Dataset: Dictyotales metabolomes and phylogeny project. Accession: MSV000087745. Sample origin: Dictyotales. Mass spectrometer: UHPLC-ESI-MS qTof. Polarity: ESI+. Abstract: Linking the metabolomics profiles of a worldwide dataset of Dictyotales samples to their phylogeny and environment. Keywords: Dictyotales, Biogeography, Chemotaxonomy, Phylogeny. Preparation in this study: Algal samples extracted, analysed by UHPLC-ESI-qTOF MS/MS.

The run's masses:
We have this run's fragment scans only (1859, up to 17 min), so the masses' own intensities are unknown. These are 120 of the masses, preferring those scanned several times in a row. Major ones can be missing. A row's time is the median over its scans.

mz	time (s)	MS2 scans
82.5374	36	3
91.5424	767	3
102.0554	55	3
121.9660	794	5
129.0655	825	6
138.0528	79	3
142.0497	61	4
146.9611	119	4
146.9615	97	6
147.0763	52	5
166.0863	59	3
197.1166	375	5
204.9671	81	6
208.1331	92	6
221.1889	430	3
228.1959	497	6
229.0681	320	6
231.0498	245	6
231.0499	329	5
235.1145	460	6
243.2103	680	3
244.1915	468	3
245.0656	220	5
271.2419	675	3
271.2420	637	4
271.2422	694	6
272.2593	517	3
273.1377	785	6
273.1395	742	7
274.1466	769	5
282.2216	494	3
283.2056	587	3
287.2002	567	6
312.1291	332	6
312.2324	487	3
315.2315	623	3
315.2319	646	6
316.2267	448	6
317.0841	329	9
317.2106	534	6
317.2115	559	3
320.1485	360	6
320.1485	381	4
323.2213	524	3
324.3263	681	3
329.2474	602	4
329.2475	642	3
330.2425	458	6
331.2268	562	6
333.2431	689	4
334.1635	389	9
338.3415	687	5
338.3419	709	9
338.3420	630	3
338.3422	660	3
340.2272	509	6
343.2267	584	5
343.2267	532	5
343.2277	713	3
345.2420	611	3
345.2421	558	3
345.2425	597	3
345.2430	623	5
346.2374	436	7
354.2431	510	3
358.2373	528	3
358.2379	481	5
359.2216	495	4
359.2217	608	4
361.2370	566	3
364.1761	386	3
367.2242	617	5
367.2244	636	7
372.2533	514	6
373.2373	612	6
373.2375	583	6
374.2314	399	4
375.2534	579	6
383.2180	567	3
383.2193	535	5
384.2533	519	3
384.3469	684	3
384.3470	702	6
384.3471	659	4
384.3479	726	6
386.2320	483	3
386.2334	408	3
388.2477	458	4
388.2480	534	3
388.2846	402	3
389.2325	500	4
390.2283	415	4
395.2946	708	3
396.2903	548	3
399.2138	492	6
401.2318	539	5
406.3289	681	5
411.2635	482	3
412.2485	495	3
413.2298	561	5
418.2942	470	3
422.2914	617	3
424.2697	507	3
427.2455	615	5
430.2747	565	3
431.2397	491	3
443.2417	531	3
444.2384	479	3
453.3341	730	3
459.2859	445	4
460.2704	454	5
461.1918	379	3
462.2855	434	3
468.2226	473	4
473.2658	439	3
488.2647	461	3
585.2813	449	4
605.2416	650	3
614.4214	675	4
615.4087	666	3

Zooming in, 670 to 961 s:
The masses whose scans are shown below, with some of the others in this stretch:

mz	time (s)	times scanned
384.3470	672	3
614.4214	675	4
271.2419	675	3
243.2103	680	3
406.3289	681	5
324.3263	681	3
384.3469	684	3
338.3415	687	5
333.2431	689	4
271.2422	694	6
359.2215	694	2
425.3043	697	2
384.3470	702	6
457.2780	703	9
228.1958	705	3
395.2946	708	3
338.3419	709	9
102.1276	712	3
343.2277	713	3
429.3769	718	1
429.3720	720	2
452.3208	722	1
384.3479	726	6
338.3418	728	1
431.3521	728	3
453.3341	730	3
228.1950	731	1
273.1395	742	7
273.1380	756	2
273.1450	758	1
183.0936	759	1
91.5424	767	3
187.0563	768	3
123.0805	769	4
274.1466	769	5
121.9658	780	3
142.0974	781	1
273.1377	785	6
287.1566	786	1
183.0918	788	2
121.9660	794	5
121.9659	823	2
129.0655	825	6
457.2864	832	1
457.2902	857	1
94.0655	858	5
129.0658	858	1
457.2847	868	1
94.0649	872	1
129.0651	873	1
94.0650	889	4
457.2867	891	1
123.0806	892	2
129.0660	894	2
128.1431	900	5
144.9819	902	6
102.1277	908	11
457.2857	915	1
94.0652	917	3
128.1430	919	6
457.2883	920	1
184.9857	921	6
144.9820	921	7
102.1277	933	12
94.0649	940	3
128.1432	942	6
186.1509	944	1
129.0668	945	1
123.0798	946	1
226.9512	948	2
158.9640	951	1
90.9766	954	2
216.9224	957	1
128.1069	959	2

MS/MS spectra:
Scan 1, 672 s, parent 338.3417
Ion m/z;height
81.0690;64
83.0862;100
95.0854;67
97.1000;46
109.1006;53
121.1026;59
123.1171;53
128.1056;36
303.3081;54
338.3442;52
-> Tentative formulas, best first: C22H44NO+ 0.62. If right, neutral C22H43NO, [M+H]+. If C22H44NO+: fragment formulas: 123.1171 C9H15+, 109.1006 C8H13+, 95.0854 C7H11+, 83.0862 C6H11+, 81.0690 C6H9+.

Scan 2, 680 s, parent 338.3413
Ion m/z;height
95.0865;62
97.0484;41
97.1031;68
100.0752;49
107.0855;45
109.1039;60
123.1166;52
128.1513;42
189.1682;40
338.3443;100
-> Low-mass fragments fit 123.1166 C9H15+, 107.0855 C8H11+.

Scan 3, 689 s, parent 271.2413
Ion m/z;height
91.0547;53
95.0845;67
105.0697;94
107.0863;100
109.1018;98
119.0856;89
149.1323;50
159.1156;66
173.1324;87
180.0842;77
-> Tentative formulas, best first: C20H31+ 0.69. If C20H31+: fragment formulas: 173.1324 C13H17+, 149.1323 C11H17+, 119.0856 C9H11+, 109.1018 C8H13+, 107.0863 C8H11+, 105.0697 C8H9+, 95.0845 C7H11+, 91.0547 C7H7+.

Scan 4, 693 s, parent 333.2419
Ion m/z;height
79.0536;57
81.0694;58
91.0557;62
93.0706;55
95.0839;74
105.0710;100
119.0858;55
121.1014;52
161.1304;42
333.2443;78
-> Ion formula C21H33O3+; adduct and structure open.

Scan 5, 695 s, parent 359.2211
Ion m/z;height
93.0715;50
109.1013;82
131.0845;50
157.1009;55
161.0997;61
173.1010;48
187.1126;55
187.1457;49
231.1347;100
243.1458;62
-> Ion formula C22H31O4+; adduct and structure open.

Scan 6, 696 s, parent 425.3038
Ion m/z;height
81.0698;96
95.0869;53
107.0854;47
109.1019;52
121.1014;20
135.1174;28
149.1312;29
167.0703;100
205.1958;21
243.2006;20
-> [M+H]+ of C28H40O3; a weak lead is CCCCCCCc1ccc(-c2ccc(C(=O)OC(C)(C)CCC(C)(C)O)cc2)cc1 or something close to it.

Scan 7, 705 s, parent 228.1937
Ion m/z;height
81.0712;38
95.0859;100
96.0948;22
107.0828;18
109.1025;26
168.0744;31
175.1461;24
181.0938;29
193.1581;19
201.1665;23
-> Precursor loses H2O + NH3 to 193.1581.

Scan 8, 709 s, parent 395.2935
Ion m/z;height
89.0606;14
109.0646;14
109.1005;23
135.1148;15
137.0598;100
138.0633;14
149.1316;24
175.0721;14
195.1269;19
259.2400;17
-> Best ion formula, uncertain: C27H39O2+. Estimated probability 0.78.
Peak assignments: m/z 109.0646 C7H9O+ | m/z 109.1005 C8H13+ | m/z 137.0598 C8H9O2+ | m/z 149.1316 C11H17+

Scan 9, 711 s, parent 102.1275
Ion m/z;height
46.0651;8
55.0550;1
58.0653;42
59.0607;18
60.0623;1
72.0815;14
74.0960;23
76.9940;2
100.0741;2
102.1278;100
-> Likely Triethylamine, CCN(CC)CC (C6H15N, [M+H]+). Estimated probability 0.82.
Possible structures for C6H15N [M+H]+ (probability): Triethylamine, CCN(CC)CC: 0.82 | something else: 0.18
Peak assignments: m/z 46.0651 C2H8N+ (loss of C4H8) | m/z 58.0653 C3H8N+ (loss of C3H8) | m/z 72.0815 C4H10N+ (loss of C2H6) | m/z 74.0960 C4H12N+ (loss of C2H4) | m/z 102.1278 C6H16N+ precursor

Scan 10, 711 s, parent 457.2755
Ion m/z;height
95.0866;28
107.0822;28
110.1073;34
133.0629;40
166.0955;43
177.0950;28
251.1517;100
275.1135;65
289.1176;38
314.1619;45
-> Best ion formula, uncertain: C22H42NaO8+. Another ion of the same compound would help confirm this.

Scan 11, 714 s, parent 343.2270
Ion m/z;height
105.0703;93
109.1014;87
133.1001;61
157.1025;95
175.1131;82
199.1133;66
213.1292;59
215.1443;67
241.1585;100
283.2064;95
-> Ion formula C22H31O3+; adduct and structure open.

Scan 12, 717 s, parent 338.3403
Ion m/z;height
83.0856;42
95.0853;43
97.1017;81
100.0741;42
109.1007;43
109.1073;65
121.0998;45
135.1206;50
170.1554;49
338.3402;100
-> A weak lead: FA 22:1 amide, C22H43NO, [M+H]+.

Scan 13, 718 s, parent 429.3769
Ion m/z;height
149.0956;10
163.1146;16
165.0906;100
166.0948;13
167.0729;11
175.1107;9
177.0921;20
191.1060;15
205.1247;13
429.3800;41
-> Unknown.

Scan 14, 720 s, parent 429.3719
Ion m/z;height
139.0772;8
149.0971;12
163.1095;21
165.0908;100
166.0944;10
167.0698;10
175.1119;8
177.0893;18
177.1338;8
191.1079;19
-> Ion formula C29H49O2+; adduct and structure open. A better scan would help confirm this. Estimated probability 0.96.
Possible structures (probability): Cc1c(C)c2c(c(C)c1O)C=CC(C)(CCCC(C)CCCC(C)CCCC(C)C)O2 as [M+H]+: 0.11 | Tocopherylquinone, CC1=C(C)C(=O)C(CCC(C)(O)CCCC(C)CCCC(C)CCCC(C)C)=C(C)C1=O as [M+H-H2O]+: 0.08 | Cc1c(C)c2c(c(C)c1O)CCC(C)(CCCC(C)CCCC(C)CCCC(C)(C)O)O2 as [M+H-H2O]+: 0.04 | 13-hydroxy-alpha-tocopherol, Cc1c(C)c2c(c(C)c1O)CCC(C)(CCCC(C)CCCC(C)CCCC(C)CO)O2 as [M+H-H2O]+: 0.03 | something else: 0.74
Peak assignments: m/z 165.0908 C10H13O2+ | m/z 175.1119 C12H15O+

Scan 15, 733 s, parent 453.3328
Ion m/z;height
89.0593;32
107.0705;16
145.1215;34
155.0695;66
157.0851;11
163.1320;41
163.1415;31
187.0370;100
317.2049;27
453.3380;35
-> Best ion formula, uncertain: C28H46NaO3+. Another ion of the same compound would help confirm this. Estimated probability 0.87.
Peak assignments: m/z 107.0705 C4H11O3+ | m/z 145.1215 C8H17O2+ | m/z 155.0695 C8H11O3+ | m/z 157.0851 C8H13O3+ | m/z 163.1320 C8H19O3+ | m/z 187.0370 C9H8NaO3+ | m/z 453.3380 C28H46NaO3+ precursor

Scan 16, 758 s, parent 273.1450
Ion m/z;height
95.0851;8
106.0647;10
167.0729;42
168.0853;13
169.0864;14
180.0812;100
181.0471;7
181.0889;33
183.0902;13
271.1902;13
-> Low-mass fragments fit 106.0647 C7H8N+, 95.0851 C7H11+.

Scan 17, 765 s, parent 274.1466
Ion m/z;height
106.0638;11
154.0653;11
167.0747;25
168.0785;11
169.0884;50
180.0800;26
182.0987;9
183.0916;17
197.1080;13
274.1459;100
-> No confident match or formula.

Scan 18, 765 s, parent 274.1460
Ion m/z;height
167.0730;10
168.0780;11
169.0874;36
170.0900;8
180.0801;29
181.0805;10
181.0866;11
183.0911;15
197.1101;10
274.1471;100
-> Not annotated.

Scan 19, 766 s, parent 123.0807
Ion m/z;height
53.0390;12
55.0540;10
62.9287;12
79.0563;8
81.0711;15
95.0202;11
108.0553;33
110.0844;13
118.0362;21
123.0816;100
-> Best ion formula, uncertain: C8H11O+.

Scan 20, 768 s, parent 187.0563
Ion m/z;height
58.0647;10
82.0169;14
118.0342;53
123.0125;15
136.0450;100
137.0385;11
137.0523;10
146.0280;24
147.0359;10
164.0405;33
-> No annotation.

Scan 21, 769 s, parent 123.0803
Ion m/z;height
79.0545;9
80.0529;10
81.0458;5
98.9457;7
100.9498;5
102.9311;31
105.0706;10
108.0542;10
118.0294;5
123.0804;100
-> Ion formula C8H11O+; adduct and structure open.

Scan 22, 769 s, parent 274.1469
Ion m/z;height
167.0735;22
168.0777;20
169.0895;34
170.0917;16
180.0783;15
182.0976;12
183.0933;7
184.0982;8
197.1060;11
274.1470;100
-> No confident match or formula.

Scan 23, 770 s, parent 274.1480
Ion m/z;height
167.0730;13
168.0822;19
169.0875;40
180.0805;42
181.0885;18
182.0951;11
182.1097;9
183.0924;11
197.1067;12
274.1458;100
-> Not annotated.

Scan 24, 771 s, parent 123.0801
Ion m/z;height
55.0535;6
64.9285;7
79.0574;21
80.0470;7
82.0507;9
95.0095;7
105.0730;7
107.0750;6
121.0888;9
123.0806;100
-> Best ion formula, uncertain: C8H11O+.

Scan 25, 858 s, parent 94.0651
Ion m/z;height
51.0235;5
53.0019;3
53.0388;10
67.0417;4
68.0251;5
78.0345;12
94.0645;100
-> Ion formula C6H8N+; adduct and structure open. Estimated probability 1.00.
Peak assignments: m/z 51.0235 C4H3+ (loss of C2H5N) | m/z 53.0388 C4H5+ (loss of C2H3N) | m/z 78.0345 C5H4N+ (loss of CH4) | m/z 94.0645 C6H8N+ precursor

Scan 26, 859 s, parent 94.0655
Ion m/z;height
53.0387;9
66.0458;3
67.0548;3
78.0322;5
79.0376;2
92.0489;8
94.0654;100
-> Ion formula C6H8N+; adduct and structure open. Estimated probability 0.92.
Peak assignments: m/z 53.0387 C4H5+ (loss of C2H3N) | m/z 67.0548 C5H7+ (loss of HCN) | m/z 94.0654 C6H8N+ precursor

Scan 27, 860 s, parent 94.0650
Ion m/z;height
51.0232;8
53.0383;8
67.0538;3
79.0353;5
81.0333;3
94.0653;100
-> Ion formula C6H8N+; adduct and structure open. Estimated probability 1.00.
Peak assignments: m/z 51.0232 C4H3+ (loss of C2H5N) | m/z 53.0383 C4H5+ (loss of C2H3N) | m/z 67.0538 C5H7+ (loss of HCN) | m/z 94.0653 C6H8N+ precursor

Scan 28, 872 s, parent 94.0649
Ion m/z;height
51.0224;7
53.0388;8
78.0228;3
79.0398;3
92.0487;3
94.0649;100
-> Ion formula C6H8N+; adduct and structure open. Estimated probability 1.00.
Peak assignments: m/z 51.0224 C4H3+ (loss of C2H5N) | m/z 53.0388 C4H5+ (loss of C2H3N) | m/z 94.0649 C6H8N+ precursor

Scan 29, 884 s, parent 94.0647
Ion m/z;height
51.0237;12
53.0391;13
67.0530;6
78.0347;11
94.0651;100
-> Ion formula C6H8N+; adduct and structure open. Estimated probability 1.00.
Peak assignments: m/z 51.0237 C4H3+ (loss of C2H5N) | m/z 53.0391 C4H5+ (loss of C2H3N) | m/z 78.0347 C5H4N+ (loss of CH4) | m/z 94.0651 C6H8N+ precursor

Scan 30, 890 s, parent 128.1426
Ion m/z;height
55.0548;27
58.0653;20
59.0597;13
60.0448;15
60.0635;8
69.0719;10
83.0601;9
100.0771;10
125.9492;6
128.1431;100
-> Ion formula C8H18N+; adduct and structure open. A better scan would help confirm this.

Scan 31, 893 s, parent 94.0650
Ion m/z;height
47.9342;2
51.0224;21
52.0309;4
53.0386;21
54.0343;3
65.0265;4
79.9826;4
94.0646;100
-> Ion formula C6H8N+; adduct and structure open. Estimated probability 0.96.
Peak assignments: m/z 51.0224 C4H3+ (loss of C2H5N) | m/z 53.0386 C4H5+ (loss of C2H3N) | m/z 54.0343 C3H4N+ (loss of C3H4) | m/z 65.0265 C4H3N+• | m/z 94.0646 C6H8N+ precursor

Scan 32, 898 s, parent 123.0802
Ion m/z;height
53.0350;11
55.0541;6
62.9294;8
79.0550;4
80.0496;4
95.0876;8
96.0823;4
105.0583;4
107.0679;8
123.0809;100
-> Ion formula C8H11O+; adduct and structure open.

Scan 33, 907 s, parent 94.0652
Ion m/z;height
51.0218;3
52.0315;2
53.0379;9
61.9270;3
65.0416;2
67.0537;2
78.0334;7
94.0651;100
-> Ion formula C6H8N+; adduct and structure open. Estimated probability 1.00.
Peak assignments: m/z 53.0379 C4H5+ (loss of C2H3N) | m/z 67.0537 C5H7+ (loss of HCN) | m/z 78.0334 C5H4N+ (loss of CH4) | m/z 94.0651 C6H8N+ precursor

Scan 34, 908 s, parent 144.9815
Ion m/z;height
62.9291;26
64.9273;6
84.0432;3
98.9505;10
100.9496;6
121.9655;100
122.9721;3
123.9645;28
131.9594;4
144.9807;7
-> Likely inorganic or metal-containing ion. Estimated probability 0.80.

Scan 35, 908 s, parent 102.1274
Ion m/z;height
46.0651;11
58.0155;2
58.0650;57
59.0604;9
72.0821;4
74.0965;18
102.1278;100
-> Likely Triethylamine, CCN(CC)CC (C6H15N, [M+H]+). Estimated probability 0.82.
Possible structures for C6H15N [M+H]+ (probability): Triethylamine, CCN(CC)CC: 0.82 | something else: 0.18
Peak assignments: m/z 46.0651 C2H8N+ (loss of C4H8) | m/z 58.0650 C3H8N+ (loss of C3H8) | m/z 74.0965 C4H12N+ (loss of C2H4) | m/z 102.1278 C6H16N+ precursor

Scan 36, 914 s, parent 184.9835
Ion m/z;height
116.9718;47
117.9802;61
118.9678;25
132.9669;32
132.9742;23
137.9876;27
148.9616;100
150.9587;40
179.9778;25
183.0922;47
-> Likely inorganic or metal-containing ion. Estimated probability 0.65.

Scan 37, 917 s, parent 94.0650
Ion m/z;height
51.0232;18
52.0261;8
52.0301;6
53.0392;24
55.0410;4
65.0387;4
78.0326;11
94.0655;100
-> Ion formula C6H8N+; adduct and structure open. Estimated probability 1.00.
Peak assignments: m/z 51.0232 C4H3+ (loss of C2H5N) | m/z 53.0392 C4H5+ (loss of C2H3N) | m/z 65.0387 C5H5+ (loss of CH3N) | m/z 94.0655 C6H8N+ precursor

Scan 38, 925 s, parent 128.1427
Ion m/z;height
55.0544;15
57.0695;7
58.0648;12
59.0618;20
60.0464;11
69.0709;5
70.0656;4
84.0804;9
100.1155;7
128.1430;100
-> Ion C8H18N+, likely [M+H]+ of C8H17N; structure open.

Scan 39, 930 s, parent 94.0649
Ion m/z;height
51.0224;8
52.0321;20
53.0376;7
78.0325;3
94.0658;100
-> Ion formula C6H8N+; adduct and structure open. A better scan would help confirm this.

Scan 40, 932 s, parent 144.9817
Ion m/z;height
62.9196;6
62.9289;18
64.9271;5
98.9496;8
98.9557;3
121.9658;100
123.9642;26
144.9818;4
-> Likely inorganic or metal-containing ion. Estimated probability 0.80.

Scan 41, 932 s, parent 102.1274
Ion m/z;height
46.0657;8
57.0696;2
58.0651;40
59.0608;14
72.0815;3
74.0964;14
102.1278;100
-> Likely Triethylamine, CCN(CC)CC (C6H15N, [M+H]+). Estimated probability 0.82.
Possible structures for C6H15N [M+H]+ (probability): Triethylamine, CCN(CC)CC: 0.82 | something else: 0.18
Peak assignments: m/z 46.0657 C2H8N+ (loss of C4H8) | m/z 57.0696 C4H9+ (loss of C2H7N) | m/z 58.0651 C3H8N+ (loss of C3H8) | m/z 72.0815 C4H10N+ (loss of C2H6) | m/z 74.0964 C4H12N+ (loss of C2H4) | m/z 102.1278 C6H16N+ precursor

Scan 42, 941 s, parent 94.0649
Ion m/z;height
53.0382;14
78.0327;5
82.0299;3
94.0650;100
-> Ion formula C6H8N+; adduct and structure open. Estimated probability 0.96.
Peak assignments: m/z 53.0382 C4H5+ (loss of C2H3N) | m/z 94.0650 C6H8N+ precursor

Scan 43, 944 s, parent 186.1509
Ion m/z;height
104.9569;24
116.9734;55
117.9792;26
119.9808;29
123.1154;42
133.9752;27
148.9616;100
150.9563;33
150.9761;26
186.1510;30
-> No annotation.

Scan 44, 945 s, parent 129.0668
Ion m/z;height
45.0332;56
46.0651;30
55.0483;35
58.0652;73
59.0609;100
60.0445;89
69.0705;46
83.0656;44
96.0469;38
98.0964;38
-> Low-mass fragments fit 60.0445 C2H6NO+, 59.0609 C2H7N2+, 58.0652 C3H8N+, 46.0651 C2H8N+, 45.0332 C2H5O+.

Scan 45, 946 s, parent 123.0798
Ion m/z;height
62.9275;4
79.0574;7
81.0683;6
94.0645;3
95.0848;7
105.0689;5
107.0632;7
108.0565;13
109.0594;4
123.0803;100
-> Ion formula C8H11O+; adduct and structure open.

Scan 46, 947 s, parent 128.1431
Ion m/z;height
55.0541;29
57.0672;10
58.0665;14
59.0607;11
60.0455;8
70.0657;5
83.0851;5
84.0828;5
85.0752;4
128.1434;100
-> Ion formula C8H18N+; adduct and structure open. A better scan would help confirm this.

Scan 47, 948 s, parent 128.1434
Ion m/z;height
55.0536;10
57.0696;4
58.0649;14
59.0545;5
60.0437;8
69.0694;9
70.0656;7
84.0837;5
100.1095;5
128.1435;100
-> Ion C8H18N+, likely [M+H]+ of C8H17N; structure open. Estimated probability 0.95.
Peak assignments: m/z 55.0536 C4H7+ (loss of C4H11N) | m/z 57.0696 C4H9+ (loss of C4H9N) | m/z 58.0649 C3H8N+ (loss of C5H10) | m/z 69.0694 C5H9+ (loss of C3H9N) | m/z 70.0656 C4H8N+ (loss of C4H10) | m/z 128.1435 C8H18N+ precursor

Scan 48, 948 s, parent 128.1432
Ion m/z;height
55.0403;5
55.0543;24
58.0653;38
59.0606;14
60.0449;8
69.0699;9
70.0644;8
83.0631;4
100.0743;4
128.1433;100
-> Ion C8H18N+, likely [M+H]+ of C8H17N; structure open. Estimated probability 0.95.
Peak assignments: m/z 55.0543 C4H7+ (loss of C4H11N) | m/z 58.0653 C3H8N+ (loss of C5H10) | m/z 69.0699 C5H9+ (loss of C3H9N) | m/z 70.0644 C4H8N+ (loss of C4H10) | m/z 128.1433 C8H18N+ precursor

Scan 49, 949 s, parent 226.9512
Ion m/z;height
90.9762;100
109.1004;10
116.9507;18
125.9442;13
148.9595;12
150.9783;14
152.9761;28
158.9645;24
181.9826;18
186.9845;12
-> Likely salt cluster ion. Estimated probability 0.65.

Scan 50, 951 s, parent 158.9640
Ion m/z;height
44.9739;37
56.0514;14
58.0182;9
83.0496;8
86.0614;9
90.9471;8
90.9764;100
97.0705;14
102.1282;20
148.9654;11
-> Likely salt cluster ion. A better scan would help confirm this. Estimated probability 0.77.

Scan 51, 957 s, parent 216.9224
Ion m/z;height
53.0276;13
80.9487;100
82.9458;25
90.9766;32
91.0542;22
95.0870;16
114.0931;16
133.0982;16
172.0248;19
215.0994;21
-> Probably not a sample metabolite as such: salt cluster ion, C2O2ClF3Na3+. Estimated probability 0.97.

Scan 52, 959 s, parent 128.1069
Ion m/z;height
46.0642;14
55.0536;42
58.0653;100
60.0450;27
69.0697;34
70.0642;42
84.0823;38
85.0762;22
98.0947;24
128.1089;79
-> Ion formula C7H14NO+; adduct and structure open. A better scan would help confirm this. Estimated probability 0.96.
Peak assignments: m/z 46.0642 C2H8N+ (loss of C5H6O) | m/z 55.0536 C4H7+ (loss of C3H7NO) | m/z 58.0653 C3H8N+ (loss of C4H6O) | m/z 60.0450 C2H6NO+ (loss of C5H8) | m/z 69.0697 C5H9+ (loss of C2H5NO) | m/z 70.0642 C4H8N+ (loss of C3H6O)

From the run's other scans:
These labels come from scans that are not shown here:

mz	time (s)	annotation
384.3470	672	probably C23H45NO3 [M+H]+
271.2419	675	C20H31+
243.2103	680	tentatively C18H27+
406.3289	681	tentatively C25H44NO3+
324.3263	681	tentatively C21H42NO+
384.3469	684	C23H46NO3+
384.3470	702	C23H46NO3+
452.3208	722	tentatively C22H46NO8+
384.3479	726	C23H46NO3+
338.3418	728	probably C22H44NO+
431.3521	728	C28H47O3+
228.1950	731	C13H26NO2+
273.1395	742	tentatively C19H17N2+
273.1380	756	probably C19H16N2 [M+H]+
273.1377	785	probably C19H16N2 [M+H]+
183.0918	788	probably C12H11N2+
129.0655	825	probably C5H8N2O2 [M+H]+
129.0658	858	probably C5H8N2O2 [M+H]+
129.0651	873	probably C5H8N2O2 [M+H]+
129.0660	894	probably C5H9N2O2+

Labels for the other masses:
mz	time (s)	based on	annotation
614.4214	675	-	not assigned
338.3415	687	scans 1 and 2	not assigned
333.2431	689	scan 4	probably C21H33O3+
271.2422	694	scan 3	not assigned
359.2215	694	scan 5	probably C22H31O4+
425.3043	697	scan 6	tentatively CCCCCCCc1ccc(-c2ccc(C(=O)OC(C)(C)CCC(C)(C)O)cc2)cc1 or an isomer, C28H40O3 [M+H]+
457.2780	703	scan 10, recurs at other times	tentatively C22H42NaO8+ (perhaps background, or a peak's tail)
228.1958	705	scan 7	not assigned
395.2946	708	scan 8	tentatively C27H39O2+
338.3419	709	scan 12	tentatively FA 22:1 amide, C22H43NO [M+H]+, usually a lab contaminant
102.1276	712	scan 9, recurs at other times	likely Triethylamine, C6H15N [M+H]+, usually a lab contaminant (perhaps background, or a peak's tail)
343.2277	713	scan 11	probably C22H31O3+
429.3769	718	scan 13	not assigned
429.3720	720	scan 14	probably C29H49O2+
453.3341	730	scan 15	tentatively C28H46NaO3+
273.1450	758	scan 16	not assigned
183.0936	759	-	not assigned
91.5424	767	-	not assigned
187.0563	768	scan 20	not assigned
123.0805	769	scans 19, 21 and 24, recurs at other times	tentatively C8H11O+ (perhaps background, or a peak's tail)
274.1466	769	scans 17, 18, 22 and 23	not assigned
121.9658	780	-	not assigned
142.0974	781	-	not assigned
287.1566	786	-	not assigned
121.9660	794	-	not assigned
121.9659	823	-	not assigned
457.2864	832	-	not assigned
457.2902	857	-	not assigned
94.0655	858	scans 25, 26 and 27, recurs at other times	C6H8N+ (perhaps background, or a peak's tail)
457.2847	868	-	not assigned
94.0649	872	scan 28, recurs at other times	C6H8N+ (perhaps background, or a peak's tail)
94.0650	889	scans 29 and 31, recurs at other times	C6H8N+ (perhaps background, or a peak's tail)
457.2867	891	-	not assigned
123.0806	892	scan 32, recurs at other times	probably C8H11O+ (perhaps background, or a peak's tail)
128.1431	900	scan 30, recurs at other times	probably C8H18N+ (perhaps background, or a peak's tail)
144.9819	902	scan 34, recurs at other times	probably an inorganic or metal-containing ion (perhaps background, or a peak's tail)
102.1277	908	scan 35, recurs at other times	likely Triethylamine, C6H15N [M+H]+, usually a lab contaminant (perhaps background, or a peak's tail)
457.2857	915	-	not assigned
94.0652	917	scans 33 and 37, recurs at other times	C6H8N+ (perhaps background, or a peak's tail)
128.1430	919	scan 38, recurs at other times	probably C8H17N [M+H]+ (perhaps background, or a peak's tail)
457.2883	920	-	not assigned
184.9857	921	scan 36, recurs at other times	probably an inorganic or metal-containing ion (perhaps background, or a peak's tail)
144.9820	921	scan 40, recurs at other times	probably an inorganic or metal-containing ion (perhaps background, or a peak's tail)
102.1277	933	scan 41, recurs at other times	likely Triethylamine, C6H15N [M+H]+, usually a lab contaminant (perhaps background, or a peak's tail)
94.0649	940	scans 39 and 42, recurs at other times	probably C6H8N+ (perhaps background, or a peak's tail)
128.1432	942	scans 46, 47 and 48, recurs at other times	probably C8H17N [M+H]+ (perhaps background, or a peak's tail)
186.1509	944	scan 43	not assigned
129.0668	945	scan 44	not assigned
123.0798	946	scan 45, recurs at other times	probably C8H11O+ (perhaps background, or a peak's tail)
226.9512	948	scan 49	probably a salt cluster ion
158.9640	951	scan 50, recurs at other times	probably a salt cluster ion (perhaps background, or a peak's tail)
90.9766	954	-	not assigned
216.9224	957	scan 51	probably a salt cluster ion
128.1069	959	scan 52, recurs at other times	probably C7H14NO+ (perhaps background, or a peak's tail)